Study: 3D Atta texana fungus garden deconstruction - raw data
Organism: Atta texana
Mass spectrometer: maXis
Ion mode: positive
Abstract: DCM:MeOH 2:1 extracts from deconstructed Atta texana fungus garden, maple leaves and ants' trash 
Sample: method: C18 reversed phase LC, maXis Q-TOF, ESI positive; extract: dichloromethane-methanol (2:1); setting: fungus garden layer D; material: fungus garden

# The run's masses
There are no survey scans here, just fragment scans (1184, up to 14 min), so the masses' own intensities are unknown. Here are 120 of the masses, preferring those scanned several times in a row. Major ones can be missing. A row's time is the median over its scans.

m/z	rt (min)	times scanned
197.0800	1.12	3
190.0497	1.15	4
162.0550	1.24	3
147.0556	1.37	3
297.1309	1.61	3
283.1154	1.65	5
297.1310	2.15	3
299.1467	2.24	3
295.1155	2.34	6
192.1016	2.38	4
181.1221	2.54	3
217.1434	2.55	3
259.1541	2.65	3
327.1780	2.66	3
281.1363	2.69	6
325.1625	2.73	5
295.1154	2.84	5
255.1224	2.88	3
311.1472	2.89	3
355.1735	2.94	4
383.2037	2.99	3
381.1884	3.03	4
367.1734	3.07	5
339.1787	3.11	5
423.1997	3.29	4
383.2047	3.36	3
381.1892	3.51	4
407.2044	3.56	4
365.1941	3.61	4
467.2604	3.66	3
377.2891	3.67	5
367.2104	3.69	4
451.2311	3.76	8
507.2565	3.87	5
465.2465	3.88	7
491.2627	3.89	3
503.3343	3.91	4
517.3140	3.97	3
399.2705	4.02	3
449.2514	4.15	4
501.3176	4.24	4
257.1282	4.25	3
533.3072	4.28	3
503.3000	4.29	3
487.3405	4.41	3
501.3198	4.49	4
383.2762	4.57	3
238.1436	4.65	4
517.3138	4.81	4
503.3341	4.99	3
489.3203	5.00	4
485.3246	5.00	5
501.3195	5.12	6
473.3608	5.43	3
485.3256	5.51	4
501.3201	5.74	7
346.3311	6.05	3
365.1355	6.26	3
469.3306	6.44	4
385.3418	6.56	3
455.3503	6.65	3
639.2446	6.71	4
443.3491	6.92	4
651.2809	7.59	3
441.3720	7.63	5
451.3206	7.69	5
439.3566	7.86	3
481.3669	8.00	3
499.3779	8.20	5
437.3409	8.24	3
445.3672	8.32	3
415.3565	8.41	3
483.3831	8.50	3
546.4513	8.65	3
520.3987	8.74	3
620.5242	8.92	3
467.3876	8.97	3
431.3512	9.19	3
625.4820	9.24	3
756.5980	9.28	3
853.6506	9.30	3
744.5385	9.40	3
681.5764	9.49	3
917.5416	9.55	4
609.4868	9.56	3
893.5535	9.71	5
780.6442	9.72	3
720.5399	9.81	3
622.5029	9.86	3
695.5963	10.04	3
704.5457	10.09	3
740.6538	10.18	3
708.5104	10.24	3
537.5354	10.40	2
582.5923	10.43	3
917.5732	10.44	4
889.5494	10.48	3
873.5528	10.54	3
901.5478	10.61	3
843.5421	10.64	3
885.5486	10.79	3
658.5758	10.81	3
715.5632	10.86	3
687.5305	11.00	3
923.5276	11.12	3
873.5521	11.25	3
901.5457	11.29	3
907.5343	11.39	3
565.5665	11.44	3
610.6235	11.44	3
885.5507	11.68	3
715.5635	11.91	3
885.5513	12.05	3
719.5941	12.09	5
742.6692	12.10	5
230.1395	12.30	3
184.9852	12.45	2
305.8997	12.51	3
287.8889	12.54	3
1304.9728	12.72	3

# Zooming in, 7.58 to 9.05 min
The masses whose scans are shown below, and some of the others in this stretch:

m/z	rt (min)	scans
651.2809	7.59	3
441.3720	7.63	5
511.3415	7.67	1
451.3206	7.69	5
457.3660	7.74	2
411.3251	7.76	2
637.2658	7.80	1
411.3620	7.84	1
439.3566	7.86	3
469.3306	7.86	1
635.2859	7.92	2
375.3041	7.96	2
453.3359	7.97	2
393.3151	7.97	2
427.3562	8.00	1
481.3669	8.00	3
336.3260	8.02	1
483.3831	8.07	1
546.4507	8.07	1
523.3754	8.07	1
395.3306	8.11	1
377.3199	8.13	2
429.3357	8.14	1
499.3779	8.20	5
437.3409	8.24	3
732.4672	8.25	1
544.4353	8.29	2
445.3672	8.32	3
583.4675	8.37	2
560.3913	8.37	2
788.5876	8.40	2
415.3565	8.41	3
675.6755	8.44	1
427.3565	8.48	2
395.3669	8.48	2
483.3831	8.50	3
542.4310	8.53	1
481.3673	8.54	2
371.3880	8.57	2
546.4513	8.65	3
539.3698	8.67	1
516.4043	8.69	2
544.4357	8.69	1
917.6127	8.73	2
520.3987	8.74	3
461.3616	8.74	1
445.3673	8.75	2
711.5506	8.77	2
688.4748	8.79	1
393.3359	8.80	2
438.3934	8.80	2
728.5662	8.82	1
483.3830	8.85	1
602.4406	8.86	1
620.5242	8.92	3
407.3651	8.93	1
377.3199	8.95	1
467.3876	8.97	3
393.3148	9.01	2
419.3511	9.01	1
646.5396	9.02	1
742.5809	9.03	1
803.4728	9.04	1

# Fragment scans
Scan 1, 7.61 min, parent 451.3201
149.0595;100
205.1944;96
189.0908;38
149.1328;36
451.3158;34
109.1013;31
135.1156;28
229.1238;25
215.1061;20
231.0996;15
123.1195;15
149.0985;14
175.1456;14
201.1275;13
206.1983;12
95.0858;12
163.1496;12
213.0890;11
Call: Ion formula probably C30H43O3+. (p = 0.79).
Fragment ions:
- 95.0858 C7H11+
- 109.1013 C8H13+
- 149.0595 C9H9O2+
- 149.1328 C11H17+
- 189.0908 C12H13O2+
- 201.1275 C14H17O+
- 205.1944 C15H25+
- 215.1061 C14H15O2+
- 451.3158 C30H43O3+ (precursor)

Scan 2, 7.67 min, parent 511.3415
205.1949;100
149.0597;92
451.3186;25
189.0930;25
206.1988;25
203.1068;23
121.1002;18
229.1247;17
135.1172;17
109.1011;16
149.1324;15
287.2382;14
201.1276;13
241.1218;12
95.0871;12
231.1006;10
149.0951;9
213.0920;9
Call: Ion C32H47O5+, likely [M+H]+ of C32H46O5; structure open. (p = 0.81).
Fragment ions:
- 109.1011 C8H13+
- 135.1172 C10H15+
- 149.0597 C9H9O2+
- 149.0951 C10H13O+
- 149.1324 C11H17+
- 201.1276 C14H17O+
- 203.1068 C13H15O2+
- 205.1949 C15H25+
- 231.1006 C14H15O3+
- 241.1218 C16H17O2+
- 287.2382 C20H31O+
- 451.3186 C30H43O3+ (loss of C2H4O2)

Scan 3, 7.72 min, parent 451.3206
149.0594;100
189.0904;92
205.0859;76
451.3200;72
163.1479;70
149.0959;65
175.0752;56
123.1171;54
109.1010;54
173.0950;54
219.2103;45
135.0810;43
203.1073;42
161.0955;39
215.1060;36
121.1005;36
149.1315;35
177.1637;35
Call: Ion formula probably C30H43O3+. (p = 0.74).
Fragment ions:
- 109.1010 C8H13+
- 123.1171 C9H15+
- 135.0810 C9H11O+
- 149.0594 C9H9O2+
- 149.0959 C10H13O+
- 149.1315 C11H17+
- 161.0955 C11H13O+
- 163.1479 C12H19+
- 173.0950 C12H13O+
- 175.0752 C11H11O2+
- 177.1637 C13H21+
- 189.0904 C12H13O2+
- 203.1073 C13H15O2+
- 205.0859 C12H13O3+
- 215.1060 C14H15O2+
- 219.2103 C16H27+
- 451.3200 C30H43O3+ (precursor)

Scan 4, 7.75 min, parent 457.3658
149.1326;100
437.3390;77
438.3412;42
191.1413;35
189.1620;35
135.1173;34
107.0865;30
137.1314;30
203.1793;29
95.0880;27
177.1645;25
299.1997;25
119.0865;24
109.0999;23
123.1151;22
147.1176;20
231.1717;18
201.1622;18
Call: Composition C30H49O3+; not identified further. This scan alone may not settle the call.

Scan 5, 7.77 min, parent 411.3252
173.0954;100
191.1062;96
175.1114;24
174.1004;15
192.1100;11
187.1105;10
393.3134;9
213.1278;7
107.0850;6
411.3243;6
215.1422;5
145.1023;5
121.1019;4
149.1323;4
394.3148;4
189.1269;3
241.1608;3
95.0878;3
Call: Composition C28H43O2+; not identified further. (p = 1.00). Likely class: Steroids and steroid derivatives.
Fragment ions:
- 107.0850 C8H11+
- 173.0954 C12H13O+
- 175.1114 C12H15O+
- 191.1062 C12H15O2+
- 213.1278 C15H17O+
- 215.1422 C15H19O+
- 393.3134 C28H41O+ (loss of H2O)
- 411.3243 C28H43O2+ (precursor)

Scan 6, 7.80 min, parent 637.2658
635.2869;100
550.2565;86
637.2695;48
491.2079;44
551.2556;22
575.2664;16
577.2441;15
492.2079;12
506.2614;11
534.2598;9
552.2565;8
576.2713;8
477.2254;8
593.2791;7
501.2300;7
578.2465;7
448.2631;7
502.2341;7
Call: Mass differences fit C2H4O2 to 577.2441, C6H10O4 to 491.2079.

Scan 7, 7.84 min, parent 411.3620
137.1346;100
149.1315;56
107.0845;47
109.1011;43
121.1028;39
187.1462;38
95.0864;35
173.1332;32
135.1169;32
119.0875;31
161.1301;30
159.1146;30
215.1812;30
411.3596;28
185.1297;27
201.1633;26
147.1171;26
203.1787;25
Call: Composition C29H47O+; not identified further. This scan alone may not settle the call.

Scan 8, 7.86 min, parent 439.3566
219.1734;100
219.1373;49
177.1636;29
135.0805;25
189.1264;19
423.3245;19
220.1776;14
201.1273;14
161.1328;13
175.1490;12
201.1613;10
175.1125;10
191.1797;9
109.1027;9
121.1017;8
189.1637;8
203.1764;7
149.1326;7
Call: Ion formula probably C30H47O2+. (p = 0.77).
Fragment ions:
- 135.0805 C9H11O+
- 149.1326 C11H17+
- 161.1328 C12H17+
- 175.1125 C12H15O+
- 177.1636 C13H21+
- 189.1264 C13H17O+
- 189.1637 C14H21+
- 191.1797 C14H23+
- 201.1273 C14H17O+
- 219.1373 C14H19O2+
- 219.1734 C15H23O+
- 423.3245 C29H43O2+ (loss of CH4)

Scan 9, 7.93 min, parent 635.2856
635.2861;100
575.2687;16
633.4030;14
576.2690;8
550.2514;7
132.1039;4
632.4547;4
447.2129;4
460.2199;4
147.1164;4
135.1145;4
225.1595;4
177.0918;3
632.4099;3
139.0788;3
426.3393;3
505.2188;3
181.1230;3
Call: Ion formula probably C37H39N4O6+. This scan alone may not settle the call.

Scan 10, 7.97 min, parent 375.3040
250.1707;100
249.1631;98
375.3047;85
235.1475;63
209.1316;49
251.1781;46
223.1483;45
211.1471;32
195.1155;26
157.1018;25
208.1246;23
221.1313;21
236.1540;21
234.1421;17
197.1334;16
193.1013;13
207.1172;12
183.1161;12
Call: Ion formula probably C28H39+. This scan alone may not settle the call. (p = 0.76).
Fragment ions:
- 157.1018 C12H13+
- 183.1161 C14H15+
- 193.1013 C15H13+
- 207.1172 C16H15+
- 208.1246 C16H16+•
- 209.1316 C16H17+
- 211.1471 C16H19+
- 221.1313 C17H17+
- 223.1483 C17H19+
- 235.1475 C18H19+
- 249.1631 C19H21+
- 250.1707 C19H22+•
- 251.1781 C19H23+
- 375.3047 C28H39+ (precursor)

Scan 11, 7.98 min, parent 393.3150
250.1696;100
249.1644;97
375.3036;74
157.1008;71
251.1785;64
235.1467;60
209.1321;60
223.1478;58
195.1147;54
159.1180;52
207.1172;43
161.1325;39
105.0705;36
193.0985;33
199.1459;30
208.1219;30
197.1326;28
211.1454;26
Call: Ion formula probably C28H41O+. (p = 0.86).
Fragment ions:
- 105.0705 C8H9+
- 157.1008 C12H13+
- 161.1325 C12H17+
- 197.1326 C15H17+
- 207.1172 C16H15+
- 209.1321 C16H17+
- 223.1478 C17H19+
- 235.1467 C18H19+
- 249.1644 C19H21+
- 251.1785 C19H23+
- 375.3036 C28H39+ (loss of H2O)

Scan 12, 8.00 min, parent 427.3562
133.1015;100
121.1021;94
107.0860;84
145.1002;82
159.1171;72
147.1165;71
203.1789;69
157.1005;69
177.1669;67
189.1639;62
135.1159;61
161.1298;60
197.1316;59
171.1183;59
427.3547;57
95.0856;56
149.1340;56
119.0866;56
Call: Ion formula probably C29H47O2+. (p = 0.84).
Fragment ions:
- 95.0856 C7H11+
- 107.0860 C8H11+
- 135.1159 C10H15+
- 145.1002 C11H13+
- 147.1165 C11H15+
- 157.1005 C12H13+
- 159.1171 C12H15+
- 189.1639 C14H21+
- 197.1316 C15H17+
- 203.1789 C15H23+
- 427.3547 C29H47O2+ (precursor)

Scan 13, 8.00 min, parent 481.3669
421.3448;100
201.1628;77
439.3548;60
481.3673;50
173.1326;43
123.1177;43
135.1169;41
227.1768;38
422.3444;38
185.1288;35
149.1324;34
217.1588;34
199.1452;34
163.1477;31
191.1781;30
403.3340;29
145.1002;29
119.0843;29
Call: Composition C32H49O3+; not identified further. (p = 0.99). Likely class: Prenol lipids.
Fragment ions:
- 123.1177 C9H15+
- 135.1169 C10H15+
- 145.1002 C11H13+
- 149.1324 C11H17+
- 163.1477 C12H19+
- 173.1326 C13H17+
- 201.1628 C15H21+
- 217.1588 C15H21O+
- 403.3340 C30H43+ (loss of C2H6O3)
- 421.3448 C30H45O+ (loss of C2H4O2)
- 439.3548 C30H47O2+ (loss of C2H2O)
- 481.3673 C32H49O3+ (precursor)

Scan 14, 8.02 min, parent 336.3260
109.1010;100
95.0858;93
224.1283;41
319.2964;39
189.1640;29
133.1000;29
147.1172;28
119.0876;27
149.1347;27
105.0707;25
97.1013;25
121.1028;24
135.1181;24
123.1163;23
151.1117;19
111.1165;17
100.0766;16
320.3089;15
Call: Tentatively the lipid FA 22:2 amide (C22H41NO, [M+H]+). (p = 0.58).
Fragment ions:
- 95.0858 C7H11+
- 97.1013 C7H13+
- 100.0766 C5H10NO+
- 105.0707 C8H9+
- 109.1010 C8H13+
- 111.1165 C8H15+
- 123.1163 C9H15+
- 147.1172 C11H15+
- 151.1117 C10H15O+

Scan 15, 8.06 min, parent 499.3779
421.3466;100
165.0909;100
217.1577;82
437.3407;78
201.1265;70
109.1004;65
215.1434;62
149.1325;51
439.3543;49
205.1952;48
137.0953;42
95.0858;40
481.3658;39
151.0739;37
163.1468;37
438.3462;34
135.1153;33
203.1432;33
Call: Composition C32H51O4+; not identified further. (p = 1.00).
Fragment ions:
- 95.0858 C7H11+
- 109.1004 C8H13+
- 137.0953 C9H13O+
- 149.1325 C11H17+
- 165.0909 C10H13O2+
- 201.1265 C14H17O+
- 203.1432 C14H19O+
- 205.1952 C15H25+
- 215.1434 C15H19O+
- 217.1577 C15H21O+
- 421.3466 C30H45O+ (loss of C2H6O3)
- 437.3407 C30H45O2+ (loss of C2H6O2)
- 481.3658 C32H49O3+ (loss of H2O)

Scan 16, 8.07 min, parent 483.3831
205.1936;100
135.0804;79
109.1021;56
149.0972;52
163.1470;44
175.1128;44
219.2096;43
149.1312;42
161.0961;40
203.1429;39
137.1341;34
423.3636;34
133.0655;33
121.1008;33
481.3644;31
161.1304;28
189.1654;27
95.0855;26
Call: Mass differences fit C2H4O2 to 423.3636. By mass alone: 135.0804 C9H11O+, 95.0855 C7H11+.

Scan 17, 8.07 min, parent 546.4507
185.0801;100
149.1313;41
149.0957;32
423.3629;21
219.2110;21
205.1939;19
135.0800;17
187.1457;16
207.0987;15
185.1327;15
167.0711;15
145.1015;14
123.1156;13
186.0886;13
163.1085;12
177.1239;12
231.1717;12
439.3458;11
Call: Ion formula probably C34H60NO4+. (p = 0.71). Likely class: Prenol lipids.
Fragment ions:
- 135.0800 C9H11O+
- 145.1015 C11H13+
- 149.0957 C10H13O+
- 167.0711 C9H11O3+
- 185.0801 C9H13O4+
- 185.1327 C14H17+
- 205.1939 C15H25+
- 219.2110 C16H27+

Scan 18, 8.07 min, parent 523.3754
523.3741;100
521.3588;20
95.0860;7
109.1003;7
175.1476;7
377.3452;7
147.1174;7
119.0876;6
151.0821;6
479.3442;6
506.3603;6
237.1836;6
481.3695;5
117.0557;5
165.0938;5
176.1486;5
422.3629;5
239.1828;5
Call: Ion formula probably C32H52NaO4+.

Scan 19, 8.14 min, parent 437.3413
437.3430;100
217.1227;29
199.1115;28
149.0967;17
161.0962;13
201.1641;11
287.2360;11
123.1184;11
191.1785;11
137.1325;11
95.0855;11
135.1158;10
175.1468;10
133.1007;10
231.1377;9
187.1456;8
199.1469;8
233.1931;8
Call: Composition C30H45O2+; not identified further. (p = 1.00).
Fragment ions:
- 95.0855 C7H11+
- 135.1158 C10H15+
- 137.1325 C10H17+
- 149.0967 C10H13O+
- 161.0962 C11H13O+
- 191.1785 C14H23+
- 199.1115 C14H15O+
- 199.1469 C15H19+
- 201.1641 C15H21+
- 217.1227 C14H17O2+
- 231.1377 C15H19O2+
- 287.2360 C20H31O+
- 437.3430 C30H45O2+ (precursor)

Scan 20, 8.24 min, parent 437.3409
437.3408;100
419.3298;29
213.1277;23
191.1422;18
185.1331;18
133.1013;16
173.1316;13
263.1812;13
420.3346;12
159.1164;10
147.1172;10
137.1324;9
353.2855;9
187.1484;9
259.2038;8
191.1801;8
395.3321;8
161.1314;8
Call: Ion C30H45O2+, likely [M+H]+ of C30H44O2; structure open. (p = 0.79).
Fragment ions:
- 137.1324 C10H17+
- 147.1172 C11H15+
- 159.1164 C12H15+
- 161.1314 C12H17+
- 173.1316 C13H17+
- 185.1331 C14H17+
- 187.1484 C14H19+
- 191.1422 C13H19O+
- 191.1801 C14H23+
- 213.1277 C15H17O+
- 395.3321 C28H43O+ (loss of C2H2O)
- 419.3298 C30H43O+ (loss of H2O)
- 437.3408 C30H45O2+ (precursor)

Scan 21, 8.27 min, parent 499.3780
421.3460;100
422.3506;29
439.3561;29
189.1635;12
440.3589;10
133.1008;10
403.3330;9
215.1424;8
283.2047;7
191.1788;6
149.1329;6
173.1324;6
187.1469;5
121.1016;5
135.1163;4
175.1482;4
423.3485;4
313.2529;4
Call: Composition C32H51O4+; not identified further. (p = 0.99).
Fragment ions:
- 135.1163 C10H15+
- 149.1329 C11H17+
- 173.1324 C13H17+
- 175.1482 C13H19+
- 189.1635 C14H21+
- 191.1788 C14H23+
- 215.1424 C15H19O+
- 283.2047 C20H27O+
- 421.3460 C30H45O+ (loss of C2H6O3)
- 439.3561 C30H47O2+ (loss of C2H4O2)

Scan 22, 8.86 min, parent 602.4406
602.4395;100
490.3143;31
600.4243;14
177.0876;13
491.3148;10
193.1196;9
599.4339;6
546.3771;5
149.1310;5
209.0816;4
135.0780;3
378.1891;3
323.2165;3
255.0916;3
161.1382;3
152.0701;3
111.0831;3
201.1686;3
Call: Ion formula probably C34H61NNaO6+. This scan alone may not settle the call. (p = 0.82).
Fragment ions:
- 135.0780 C7H12NaO+
- 152.0701 C8H10NO2+
- 177.0876 C9H14NaO2+
- 193.1196 C10H18NaO2+
- 209.0816 C11H13O4+
- 378.1891 C18H29NNaO6+
- 490.3143 C26H45NNaO6+
- 546.3771 C30H53NNaO6+ (loss of C4H8)
- 602.4395 C34H61NNaO6+ (precursor)

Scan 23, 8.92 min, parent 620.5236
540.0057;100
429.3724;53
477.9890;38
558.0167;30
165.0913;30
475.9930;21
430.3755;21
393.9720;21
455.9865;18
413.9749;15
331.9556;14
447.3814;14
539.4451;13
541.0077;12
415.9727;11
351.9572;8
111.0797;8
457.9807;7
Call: Ion formula probably C38H70NO5+. Some main peaks are unassigned, so the spectrum may be mixed.

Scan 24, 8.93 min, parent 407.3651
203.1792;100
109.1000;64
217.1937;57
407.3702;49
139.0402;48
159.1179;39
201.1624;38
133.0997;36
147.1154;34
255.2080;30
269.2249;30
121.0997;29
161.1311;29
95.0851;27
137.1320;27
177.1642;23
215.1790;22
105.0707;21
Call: Composition C30H47+; not identified further. This scan alone may not settle the call.

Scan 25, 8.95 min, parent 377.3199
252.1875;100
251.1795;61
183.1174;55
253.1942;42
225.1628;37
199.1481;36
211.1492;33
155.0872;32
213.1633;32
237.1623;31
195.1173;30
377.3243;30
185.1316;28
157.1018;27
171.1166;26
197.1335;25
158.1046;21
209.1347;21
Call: Ion formula probably C28H41+. (p = 0.73).
Fragment ions:
- 157.1018 C12H13+
- 171.1166 C13H15+
- 183.1174 C14H15+
- 185.1316 C14H17+
- 195.1173 C15H15+
- 199.1481 C15H19+
- 213.1633 C16H21+
- 225.1628 C17H21+
- 237.1623 C18H21+
- 251.1795 C19H23+
- 252.1875 C19H24+•
- 253.1942 C19H25+
- 377.3243 C28H41+ (precursor)
Candidates, with the chance of each:
- CC(C)C(C)C=CC(C)C1CC=C2C3=C(CCC21C)C1(C)CCC(O)CC1=CC3 as [M+H-H2O]+, p=0.08
- CC(C)C(C)C=CC(C)C1CCC2C3=CC=C4C=CCCC4(C)C3=CCC21C as [M+H]+, p=0.07
- not listed, p=0.85

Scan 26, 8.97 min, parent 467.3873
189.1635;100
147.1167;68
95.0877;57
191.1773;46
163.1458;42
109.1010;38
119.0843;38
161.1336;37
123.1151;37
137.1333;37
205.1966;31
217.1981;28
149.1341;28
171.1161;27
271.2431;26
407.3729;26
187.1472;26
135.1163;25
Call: Composition C32H51O2+; not identified further. This scan alone may not settle the call.

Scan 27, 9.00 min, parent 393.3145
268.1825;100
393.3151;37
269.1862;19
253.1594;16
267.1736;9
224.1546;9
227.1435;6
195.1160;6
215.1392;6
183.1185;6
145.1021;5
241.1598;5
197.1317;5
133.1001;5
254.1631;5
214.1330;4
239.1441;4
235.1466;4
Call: Ion formula probably C28H41O+. This scan alone may not settle the call. (p = 0.84).
Fragment ions:
- 195.1160 C15H15+
- 197.1317 C15H17+
- 227.1435 C16H19O+
- 239.1441 C17H19O+
- 253.1594 C18H21O+
- 267.1736 C19H23O+
- 268.1825 C19H24O+•
- 393.3151 C28H41O+ (precursor)
Candidates for C28H40O [M+H]+, with the chance of each:
- Ergosta-4,6,8(14),22-tetraen-3-one, CC(C)C(C)C=CC(C)C1CCC2=C3C=CC4=CC(=O)CCC4(C)C3CCC21C, p=0.34
- C=C1C(=CC=C2CCCC3(C)C2CCC3C(C)C=CC=CC=O)CC(C)CC1C, p=0.05
- not listed, p=0.61

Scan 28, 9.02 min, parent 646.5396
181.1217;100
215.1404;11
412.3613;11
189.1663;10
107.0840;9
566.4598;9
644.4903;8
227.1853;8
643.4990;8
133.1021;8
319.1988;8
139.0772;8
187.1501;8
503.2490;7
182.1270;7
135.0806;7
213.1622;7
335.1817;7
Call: Ion formula probably C40H72NO5+. (p = 0.84).
Fragment ions:
- 135.0806 C9H11O+
- 181.1217 C11H17O2+

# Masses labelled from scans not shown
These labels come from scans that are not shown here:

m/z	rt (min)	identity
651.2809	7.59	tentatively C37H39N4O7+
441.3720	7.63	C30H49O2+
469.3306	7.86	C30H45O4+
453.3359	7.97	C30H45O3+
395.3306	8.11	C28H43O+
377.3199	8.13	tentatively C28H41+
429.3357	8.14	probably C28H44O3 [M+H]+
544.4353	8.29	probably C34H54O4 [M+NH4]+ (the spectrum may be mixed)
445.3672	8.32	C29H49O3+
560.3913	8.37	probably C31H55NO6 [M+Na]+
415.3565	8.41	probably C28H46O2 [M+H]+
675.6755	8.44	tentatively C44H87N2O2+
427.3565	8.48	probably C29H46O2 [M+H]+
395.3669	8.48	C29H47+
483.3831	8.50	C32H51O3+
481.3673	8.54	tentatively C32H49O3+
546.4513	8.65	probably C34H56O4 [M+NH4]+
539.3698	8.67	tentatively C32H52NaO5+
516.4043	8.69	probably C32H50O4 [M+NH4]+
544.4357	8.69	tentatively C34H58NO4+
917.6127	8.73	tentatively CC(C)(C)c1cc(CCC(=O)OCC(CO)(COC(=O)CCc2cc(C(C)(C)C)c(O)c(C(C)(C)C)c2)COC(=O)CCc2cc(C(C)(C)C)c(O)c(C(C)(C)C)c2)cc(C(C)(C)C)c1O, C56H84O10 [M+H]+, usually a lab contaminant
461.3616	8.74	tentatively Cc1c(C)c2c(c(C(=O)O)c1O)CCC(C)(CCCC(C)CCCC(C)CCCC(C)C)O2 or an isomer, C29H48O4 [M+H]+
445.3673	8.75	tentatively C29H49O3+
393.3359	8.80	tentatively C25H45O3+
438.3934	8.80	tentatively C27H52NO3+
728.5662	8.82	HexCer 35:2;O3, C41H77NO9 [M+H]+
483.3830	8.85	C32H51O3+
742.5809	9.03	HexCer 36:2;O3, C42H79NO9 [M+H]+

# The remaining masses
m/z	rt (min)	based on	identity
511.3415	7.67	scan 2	probably C32H46O5 [M+H]+
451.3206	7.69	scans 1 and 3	tentatively C30H43O3+
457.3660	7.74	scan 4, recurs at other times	probably C30H49O3+ (perhaps background, or a peak's tail)
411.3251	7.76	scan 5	C28H43O2+
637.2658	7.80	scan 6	unlabelled
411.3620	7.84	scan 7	probably C29H47O+
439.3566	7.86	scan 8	tentatively C30H47O2+
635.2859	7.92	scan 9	tentatively C37H39N4O6+
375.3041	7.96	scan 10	tentatively C28H39+
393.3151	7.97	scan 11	tentatively C28H41O+
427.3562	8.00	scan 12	tentatively C29H47O2+
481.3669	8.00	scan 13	C32H49O3+
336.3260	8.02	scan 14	tentatively FA 22:2 amide, C22H41NO [M+H]+, usually a lab contaminant
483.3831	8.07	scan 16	unlabelled
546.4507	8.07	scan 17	tentatively C34H60NO4+
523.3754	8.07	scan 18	tentatively C32H52NaO4+
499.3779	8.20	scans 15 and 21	C32H51O4+
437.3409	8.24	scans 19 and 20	probably C30H44O2 [M+H]+
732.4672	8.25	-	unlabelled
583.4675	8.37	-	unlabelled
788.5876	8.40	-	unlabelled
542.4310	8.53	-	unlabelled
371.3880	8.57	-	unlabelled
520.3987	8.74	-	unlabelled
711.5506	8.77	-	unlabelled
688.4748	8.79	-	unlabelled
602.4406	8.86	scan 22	tentatively C34H61NNaO6+
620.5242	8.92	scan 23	tentatively C38H70NO5+ (the spectrum may be mixed)
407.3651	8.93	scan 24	probably C30H47+
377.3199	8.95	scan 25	tentatively C28H41+
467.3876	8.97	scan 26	probably C32H51O2+
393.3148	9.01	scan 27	tentatively C28H41O+
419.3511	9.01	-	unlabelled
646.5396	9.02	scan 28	tentatively C40H72NO5+
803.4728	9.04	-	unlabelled